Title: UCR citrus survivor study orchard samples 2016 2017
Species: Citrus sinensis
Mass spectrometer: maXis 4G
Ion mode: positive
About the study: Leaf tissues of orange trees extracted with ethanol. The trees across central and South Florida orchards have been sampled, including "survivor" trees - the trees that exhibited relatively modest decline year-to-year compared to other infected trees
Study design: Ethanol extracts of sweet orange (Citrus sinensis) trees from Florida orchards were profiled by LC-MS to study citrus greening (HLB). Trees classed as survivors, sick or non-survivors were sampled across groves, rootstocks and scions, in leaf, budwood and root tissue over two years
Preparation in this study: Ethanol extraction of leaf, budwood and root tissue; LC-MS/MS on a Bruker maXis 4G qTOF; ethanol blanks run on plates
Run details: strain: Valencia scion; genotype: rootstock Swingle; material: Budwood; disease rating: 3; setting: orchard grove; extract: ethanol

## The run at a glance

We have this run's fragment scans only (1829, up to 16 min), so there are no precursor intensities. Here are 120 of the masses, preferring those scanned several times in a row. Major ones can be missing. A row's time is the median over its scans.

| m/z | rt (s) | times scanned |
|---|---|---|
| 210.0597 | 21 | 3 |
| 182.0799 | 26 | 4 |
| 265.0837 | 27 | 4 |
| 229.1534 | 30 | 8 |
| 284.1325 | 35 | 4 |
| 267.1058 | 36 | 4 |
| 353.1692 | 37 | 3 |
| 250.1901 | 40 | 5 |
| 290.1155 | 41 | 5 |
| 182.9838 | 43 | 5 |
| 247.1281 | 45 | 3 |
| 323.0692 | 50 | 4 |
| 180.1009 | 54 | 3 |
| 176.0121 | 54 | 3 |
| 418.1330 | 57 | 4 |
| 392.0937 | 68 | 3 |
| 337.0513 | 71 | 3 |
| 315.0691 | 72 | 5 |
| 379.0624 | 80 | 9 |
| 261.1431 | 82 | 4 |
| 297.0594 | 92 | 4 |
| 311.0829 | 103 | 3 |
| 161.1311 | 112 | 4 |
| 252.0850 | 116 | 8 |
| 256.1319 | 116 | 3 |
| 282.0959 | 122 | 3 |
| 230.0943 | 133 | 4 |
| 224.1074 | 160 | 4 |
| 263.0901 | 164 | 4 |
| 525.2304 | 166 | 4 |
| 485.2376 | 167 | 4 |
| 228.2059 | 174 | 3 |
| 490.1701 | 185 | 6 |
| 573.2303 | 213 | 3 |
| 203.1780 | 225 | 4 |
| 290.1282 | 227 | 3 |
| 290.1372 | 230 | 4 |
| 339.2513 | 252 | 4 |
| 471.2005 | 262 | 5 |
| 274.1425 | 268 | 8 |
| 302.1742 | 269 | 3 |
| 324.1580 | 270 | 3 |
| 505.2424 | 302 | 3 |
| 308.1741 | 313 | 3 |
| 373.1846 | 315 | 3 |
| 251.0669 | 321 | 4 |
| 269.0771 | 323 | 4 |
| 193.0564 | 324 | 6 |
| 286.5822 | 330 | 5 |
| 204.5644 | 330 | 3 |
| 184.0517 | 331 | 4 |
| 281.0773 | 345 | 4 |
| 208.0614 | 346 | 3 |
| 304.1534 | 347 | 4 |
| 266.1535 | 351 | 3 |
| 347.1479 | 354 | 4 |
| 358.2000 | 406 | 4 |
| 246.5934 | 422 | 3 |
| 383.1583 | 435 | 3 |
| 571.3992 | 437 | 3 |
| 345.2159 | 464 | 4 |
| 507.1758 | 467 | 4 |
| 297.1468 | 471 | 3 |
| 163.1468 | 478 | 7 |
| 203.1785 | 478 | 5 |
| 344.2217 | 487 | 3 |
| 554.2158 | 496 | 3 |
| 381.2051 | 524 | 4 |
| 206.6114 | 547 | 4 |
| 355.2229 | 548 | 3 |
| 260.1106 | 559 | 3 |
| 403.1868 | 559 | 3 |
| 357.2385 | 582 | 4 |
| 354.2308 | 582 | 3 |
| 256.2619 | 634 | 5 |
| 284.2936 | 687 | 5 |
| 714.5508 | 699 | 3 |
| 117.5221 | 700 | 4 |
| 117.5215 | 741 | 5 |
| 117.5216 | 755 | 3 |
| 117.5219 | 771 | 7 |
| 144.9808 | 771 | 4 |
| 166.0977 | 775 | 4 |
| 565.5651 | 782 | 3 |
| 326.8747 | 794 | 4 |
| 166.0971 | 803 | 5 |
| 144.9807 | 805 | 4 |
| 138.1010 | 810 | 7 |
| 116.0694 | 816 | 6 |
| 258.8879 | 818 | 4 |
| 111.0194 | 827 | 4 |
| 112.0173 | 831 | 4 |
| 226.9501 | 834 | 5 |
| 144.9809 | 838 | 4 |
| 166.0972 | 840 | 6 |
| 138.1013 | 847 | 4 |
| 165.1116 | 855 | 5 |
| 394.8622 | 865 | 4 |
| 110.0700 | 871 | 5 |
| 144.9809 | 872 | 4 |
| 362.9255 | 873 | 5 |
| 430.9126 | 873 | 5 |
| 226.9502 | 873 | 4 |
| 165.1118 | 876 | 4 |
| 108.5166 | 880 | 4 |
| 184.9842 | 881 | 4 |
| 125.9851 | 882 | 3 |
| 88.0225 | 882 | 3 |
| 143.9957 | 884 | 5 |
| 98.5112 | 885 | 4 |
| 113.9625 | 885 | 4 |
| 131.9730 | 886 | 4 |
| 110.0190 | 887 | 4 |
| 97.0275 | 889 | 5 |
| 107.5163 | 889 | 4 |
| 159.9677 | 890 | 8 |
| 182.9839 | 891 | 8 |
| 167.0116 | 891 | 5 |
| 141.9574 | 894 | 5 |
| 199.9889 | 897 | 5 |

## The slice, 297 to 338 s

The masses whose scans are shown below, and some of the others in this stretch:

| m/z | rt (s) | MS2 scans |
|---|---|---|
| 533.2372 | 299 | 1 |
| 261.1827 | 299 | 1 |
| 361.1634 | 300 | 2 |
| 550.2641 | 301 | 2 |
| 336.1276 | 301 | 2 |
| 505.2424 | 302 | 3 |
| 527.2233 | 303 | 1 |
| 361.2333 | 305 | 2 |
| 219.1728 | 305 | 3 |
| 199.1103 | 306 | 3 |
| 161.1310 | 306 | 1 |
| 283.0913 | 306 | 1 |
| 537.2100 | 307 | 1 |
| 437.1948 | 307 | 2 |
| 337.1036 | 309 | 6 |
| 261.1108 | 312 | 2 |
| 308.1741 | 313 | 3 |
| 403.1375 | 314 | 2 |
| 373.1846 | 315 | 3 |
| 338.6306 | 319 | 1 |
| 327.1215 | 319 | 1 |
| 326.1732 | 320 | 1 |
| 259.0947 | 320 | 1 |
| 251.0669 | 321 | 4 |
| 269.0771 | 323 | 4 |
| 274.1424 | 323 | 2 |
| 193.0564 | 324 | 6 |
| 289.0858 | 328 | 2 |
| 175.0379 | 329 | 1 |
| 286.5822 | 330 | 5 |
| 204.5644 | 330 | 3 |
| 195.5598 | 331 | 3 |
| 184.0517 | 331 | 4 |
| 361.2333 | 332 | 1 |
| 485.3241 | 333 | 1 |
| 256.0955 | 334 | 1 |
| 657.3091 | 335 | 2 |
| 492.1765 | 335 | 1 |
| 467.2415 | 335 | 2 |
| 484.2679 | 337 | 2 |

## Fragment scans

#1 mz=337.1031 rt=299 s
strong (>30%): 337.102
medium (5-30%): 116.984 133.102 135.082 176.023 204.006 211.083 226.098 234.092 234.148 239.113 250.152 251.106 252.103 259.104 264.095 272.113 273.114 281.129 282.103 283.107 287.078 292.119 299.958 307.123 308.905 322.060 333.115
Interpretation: The ion is C18H18NaO5+. This ion alone may not settle the call.

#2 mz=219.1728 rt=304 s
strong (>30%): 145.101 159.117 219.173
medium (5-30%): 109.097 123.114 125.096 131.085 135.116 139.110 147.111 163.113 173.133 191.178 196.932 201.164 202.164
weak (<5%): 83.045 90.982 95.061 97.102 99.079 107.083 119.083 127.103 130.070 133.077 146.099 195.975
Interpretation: The ion is C15H23O+.
Peak assignments: 97.102 = C7H13+ loss of C8H10O; 99.079 = C6H11O+ loss of C9H12; 125.096 = C8H13O+ loss of C7H10; 131.085 = C10H11+ loss of C5H12O; 135.116 = C10H15+ loss of C5H8O; 139.110 = C9H15O+ loss of C6H8; 145.101 = C11H13+ loss of C4H10O; 159.117 = C12H15+ loss of C3H8O; 173.133 = C13H17+ loss of C2H6O; 191.178 = C14H23+ loss of CO; 201.164 = C15H21+ loss of H2O; 219.173 = C15H23O+ precursor

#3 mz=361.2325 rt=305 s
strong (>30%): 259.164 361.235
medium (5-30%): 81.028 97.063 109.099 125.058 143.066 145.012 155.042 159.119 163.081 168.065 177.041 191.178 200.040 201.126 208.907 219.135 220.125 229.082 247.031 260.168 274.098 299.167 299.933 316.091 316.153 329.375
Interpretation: Candidate ion formulas, none certain: C17H33N2O6+ 0.10.

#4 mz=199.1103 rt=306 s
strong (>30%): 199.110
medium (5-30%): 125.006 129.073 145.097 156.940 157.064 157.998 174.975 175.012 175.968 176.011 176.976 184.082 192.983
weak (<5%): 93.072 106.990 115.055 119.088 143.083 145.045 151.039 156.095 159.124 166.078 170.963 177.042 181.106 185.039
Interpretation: The ion is C14H15O+. This scan alone may not settle the call.

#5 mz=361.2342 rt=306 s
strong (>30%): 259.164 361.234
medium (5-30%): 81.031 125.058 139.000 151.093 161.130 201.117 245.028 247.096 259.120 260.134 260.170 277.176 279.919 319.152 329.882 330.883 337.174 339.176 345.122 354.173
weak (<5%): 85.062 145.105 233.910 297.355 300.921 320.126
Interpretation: Best ion formula, uncertain: C20H34NaO4+.
Peak assignments: 81.031 = C3H6NaO+; 125.058 = C7H9O2+; 139.000 = C4H4NaO4+; 259.164 = C15H24NaO2+ loss of C5H10O2; 361.234 = C20H34NaO4+ precursor

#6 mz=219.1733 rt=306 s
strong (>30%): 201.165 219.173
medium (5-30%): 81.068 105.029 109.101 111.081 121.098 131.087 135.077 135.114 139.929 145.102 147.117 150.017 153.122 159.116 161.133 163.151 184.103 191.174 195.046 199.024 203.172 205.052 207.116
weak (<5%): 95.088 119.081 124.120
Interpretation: The ion is C15H23O+.

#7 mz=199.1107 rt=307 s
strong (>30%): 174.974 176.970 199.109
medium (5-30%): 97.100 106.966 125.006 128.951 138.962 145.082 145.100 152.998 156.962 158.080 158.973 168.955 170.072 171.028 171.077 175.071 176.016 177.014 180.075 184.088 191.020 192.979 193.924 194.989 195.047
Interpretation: Best ion formula, uncertain: C14H15O+. This scan alone may not settle the call. Much of the strong signal is not assigned to this ion.

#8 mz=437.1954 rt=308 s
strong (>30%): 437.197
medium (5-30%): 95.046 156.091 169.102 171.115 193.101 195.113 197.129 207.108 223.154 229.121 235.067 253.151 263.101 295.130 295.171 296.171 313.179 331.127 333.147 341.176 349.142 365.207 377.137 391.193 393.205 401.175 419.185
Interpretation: Neutral losses: H2O to 419.185, 2 H2O to 401.175, CO2 to 393.205.

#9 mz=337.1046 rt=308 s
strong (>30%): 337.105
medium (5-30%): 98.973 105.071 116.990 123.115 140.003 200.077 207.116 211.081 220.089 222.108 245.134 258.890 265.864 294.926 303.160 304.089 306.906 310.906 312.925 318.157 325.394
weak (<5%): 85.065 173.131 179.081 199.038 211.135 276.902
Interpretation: Best ion formula, uncertain: C18H18NaO5+. This ion alone may not settle the call.

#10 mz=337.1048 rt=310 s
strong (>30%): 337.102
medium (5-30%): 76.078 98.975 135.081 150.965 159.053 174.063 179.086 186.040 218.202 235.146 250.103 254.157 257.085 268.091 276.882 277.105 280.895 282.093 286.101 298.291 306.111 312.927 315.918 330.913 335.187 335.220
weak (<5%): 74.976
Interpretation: Best ion formula, uncertain: C18H18NaO5+. This ion alone may not settle the call.

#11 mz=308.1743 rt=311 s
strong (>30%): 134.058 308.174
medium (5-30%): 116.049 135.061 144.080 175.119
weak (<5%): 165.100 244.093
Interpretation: C19H22N3O+; most likely C19H21N3O as [M+H]+. No structure assigned. This scan alone may not settle the call.
Peak assignments: 116.049 = C8H6N+ loss of C11H16N2O; 134.058 = C8H8NO+ loss of C11H14N2; 144.080 = C10H10N+ loss of C9H12N2O; 308.174 = C19H22N3O+ precursor
Chance of each structure for C19H21N3O [M+H]+: 11% Evodiamide, CNc1ccccc1C(=O)N(C)CCc1c[nH]c2ccccc12; 89% none of these

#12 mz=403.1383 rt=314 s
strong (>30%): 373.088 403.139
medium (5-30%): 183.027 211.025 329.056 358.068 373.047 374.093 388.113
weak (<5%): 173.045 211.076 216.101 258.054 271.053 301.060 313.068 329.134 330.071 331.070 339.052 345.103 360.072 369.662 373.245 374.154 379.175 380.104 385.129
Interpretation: C21H23O8+; most likely C21H22O8 as [M+H]+. No structure assigned. Class: Flavonoids.
Peak assignments: 173.045 = C7H9O5+; 183.027 = C8H7O5+; 211.076 = C14H11O2+ loss of C7H12O6; 313.068 = C17H13O6+ loss of C4H10O2; 329.134 = C19H21O5+ loss of C2H2O3; 373.088 = C19H17O8+ loss of C2H6; 403.139 = C21H23O8+ precursor
Chance of each structure for C21H22O8 [M+H]+: 25% Nobiletin, COc1ccc(-c2cc(=O)c3c(OC)c(OC)c(OC)c(OC)c3o2)cc1OC; 7% COc1ccc(OC)c(-c2cc(=O)c3c(OC)c(OC)c(OC)c(OC)c3o2)c1; 5% Hexamethylquercetagetin, COc1ccc(-c2oc3cc(OC)c(OC)c(OC)c3c(=O)c2OC)cc1OC; 4% 2-(2,4-dimethoxyphenyl)-5,6,7,8-tetramethoxychromen-4-one, COc1ccc(-c2cc(=O)c3c(OC)c(OC)c(OC)c(OC)c3o2)c(OC)c1; 59% none of these

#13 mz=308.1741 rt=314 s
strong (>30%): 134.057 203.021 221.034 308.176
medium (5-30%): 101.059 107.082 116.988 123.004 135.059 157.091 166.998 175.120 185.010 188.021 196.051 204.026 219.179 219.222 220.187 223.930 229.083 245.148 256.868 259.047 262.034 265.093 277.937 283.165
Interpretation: The ion is C19H22N3O+. This scan alone may not settle the call. Much of the strong signal is not assigned to this ion.

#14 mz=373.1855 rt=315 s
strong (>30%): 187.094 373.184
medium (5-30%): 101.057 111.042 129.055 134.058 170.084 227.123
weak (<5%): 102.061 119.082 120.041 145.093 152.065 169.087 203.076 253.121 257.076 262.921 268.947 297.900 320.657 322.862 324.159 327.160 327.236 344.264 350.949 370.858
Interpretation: The ion is C18H29O8+. This scan alone may not settle the call.

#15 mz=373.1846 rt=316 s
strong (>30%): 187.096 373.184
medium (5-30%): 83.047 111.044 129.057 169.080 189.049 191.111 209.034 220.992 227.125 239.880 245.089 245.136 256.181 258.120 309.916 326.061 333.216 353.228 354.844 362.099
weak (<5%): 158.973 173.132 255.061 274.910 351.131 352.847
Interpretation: The ion is C18H29O8+. This scan alone may not settle the call.

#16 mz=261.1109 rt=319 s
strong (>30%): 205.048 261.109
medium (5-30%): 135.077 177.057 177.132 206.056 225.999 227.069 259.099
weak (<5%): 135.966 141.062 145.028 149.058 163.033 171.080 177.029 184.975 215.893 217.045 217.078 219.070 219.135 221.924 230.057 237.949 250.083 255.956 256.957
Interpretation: C15H17O4+; most likely C15H16O4 as [M+H]+. No structure assigned. This scan alone may not settle the call.
Peak assignments: 149.058 = C9H9O2+ loss of C6H8O2; 205.048 = C11H9O4+ loss of C4H8; 227.069 = C14H11O3+; 261.109 = C15H17O4+ precursor

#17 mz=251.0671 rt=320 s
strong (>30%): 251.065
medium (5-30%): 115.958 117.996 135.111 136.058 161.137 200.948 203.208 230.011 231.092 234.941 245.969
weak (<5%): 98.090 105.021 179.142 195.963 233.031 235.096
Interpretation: Best ion formula, uncertain: C14H12NaO3+. This scan alone may not settle the call.

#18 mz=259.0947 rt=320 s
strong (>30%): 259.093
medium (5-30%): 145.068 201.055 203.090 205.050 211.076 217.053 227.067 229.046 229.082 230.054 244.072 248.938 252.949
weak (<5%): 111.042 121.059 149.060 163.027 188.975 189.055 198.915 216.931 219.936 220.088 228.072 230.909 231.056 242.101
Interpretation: The ion is C15H15O4+. This scan alone may not settle the call.

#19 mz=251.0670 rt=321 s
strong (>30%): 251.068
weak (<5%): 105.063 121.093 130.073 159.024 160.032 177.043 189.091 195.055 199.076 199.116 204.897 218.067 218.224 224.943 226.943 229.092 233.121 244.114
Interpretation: Best ion formula, uncertain: C14H12NaO3+. This scan alone may not settle the call.

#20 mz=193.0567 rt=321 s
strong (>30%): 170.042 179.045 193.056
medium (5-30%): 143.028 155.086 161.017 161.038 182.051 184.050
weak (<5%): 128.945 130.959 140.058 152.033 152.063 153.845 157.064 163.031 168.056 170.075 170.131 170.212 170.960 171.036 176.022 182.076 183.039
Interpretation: Probably not a sample metabolite as such: calcium adduct ion, CaC6H17O2S+.

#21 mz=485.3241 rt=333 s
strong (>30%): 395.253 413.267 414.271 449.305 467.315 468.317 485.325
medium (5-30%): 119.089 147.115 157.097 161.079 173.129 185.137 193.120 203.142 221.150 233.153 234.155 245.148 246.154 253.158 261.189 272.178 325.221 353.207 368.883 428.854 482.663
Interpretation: The ion is C30H45O5+.
Peak assignments: 147.115 = C11H15+; 161.079 = C7H13O4+; 193.120 = C12H17O2+; 203.142 = C14H19O+; 233.153 = C15H21O2+; 253.158 = C18H21O+; 353.207 = C23H29O3+ loss of C7H16O2; 395.253 = C26H35O3+ loss of C4H10O2; 413.267 = C26H37O4+ loss of C4H8O; 449.305 = C30H41O3+ loss of 2 H2O; 467.315 = C30H43O4+ loss of H2O; 485.325 = C30H45O5+ precursor

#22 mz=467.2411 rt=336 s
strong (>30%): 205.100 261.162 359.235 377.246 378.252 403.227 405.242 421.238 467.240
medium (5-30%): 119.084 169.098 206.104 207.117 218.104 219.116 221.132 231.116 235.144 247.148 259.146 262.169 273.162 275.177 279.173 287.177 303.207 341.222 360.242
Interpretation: Best ion formula, uncertain: C28H35O6+.
Peak assignments: 119.084 = C9H11+; 205.100 = C16H13+; 207.117 = C16H15+; 219.116 = C17H15+; 221.132 = C17H17+; 231.116 = C18H15+; 247.148 = C19H19+; 259.146 = C20H19+; 261.162 = C20H21+; 273.162 = C21H21+ loss of C7H14O6; 275.177 = C21H23+ loss of C7H12O6; 279.173 = C20H23O+ loss of C8H12O5; 287.177 = C22H23+ loss of C6H12O6; 303.207 = C23H27+ loss of C5H8O6; 341.222 = C26H29+ loss of C2H6O6; 359.235 = C26H31O+ loss of C2H4O5; 377.246 = C26H33O2+ loss of C2H2O4; 403.227 = C27H31O3+ loss of CH2O2 + H2O; 405.242 = C27H33O3+ loss of CH2O3; 421.238 = C27H33O4+ loss of CH2O2; 467.240 = C28H35O6+ precursor

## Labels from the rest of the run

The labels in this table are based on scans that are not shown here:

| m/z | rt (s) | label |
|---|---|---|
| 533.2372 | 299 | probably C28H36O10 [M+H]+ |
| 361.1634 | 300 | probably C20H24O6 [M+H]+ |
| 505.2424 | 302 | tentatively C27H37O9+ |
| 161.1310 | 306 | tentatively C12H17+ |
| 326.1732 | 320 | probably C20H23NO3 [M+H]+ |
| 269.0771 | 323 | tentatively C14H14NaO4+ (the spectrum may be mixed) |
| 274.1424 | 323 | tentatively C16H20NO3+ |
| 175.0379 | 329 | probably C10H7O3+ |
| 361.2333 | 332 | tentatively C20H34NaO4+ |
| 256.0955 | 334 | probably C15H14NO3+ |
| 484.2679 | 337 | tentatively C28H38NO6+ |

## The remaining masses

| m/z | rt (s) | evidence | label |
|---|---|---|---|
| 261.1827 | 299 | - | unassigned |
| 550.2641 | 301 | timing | probably [M+NH4]+ of the molecule that gives 533.2372 (C28H36O10) |
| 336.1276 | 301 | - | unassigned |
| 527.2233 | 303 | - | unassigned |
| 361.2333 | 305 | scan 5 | tentatively C20H34NaO4+ |
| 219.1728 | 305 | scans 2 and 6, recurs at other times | C15H23O+ (perhaps background, or a peak's tail) |
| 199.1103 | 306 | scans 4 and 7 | probably C14H15O+ |
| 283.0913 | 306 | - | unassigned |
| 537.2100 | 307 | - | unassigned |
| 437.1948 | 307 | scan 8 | unassigned |
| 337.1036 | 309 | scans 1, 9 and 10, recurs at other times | probably C18H18NaO5+ (perhaps background, or a peak's tail) |
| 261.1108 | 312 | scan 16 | probably C15H16O4 [M+H]+ |
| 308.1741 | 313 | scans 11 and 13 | probably C19H21N3O [M+H]+ |
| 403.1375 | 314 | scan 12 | probably C21H22O8 [M+H]+ |
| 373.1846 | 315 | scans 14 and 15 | probably C18H29O8+ |
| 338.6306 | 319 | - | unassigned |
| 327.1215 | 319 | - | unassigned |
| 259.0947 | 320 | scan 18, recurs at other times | probably C15H15O4+ (perhaps background, or a peak's tail) |
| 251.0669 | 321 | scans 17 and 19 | tentatively C14H12NaO3+ |
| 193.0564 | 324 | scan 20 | probably a calcium adduct ion |
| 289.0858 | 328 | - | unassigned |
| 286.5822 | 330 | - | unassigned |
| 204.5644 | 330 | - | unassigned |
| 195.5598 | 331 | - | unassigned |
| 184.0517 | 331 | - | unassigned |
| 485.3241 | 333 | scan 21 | C30H45O5+ |
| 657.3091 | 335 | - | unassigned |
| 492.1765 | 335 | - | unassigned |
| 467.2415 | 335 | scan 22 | tentatively C28H35O6+ |

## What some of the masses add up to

- At 299 s, 2 masses probably come from one molecule, C28H36O10: 533.2372 [M+H]+ and 550.2641 [M+NH4]+.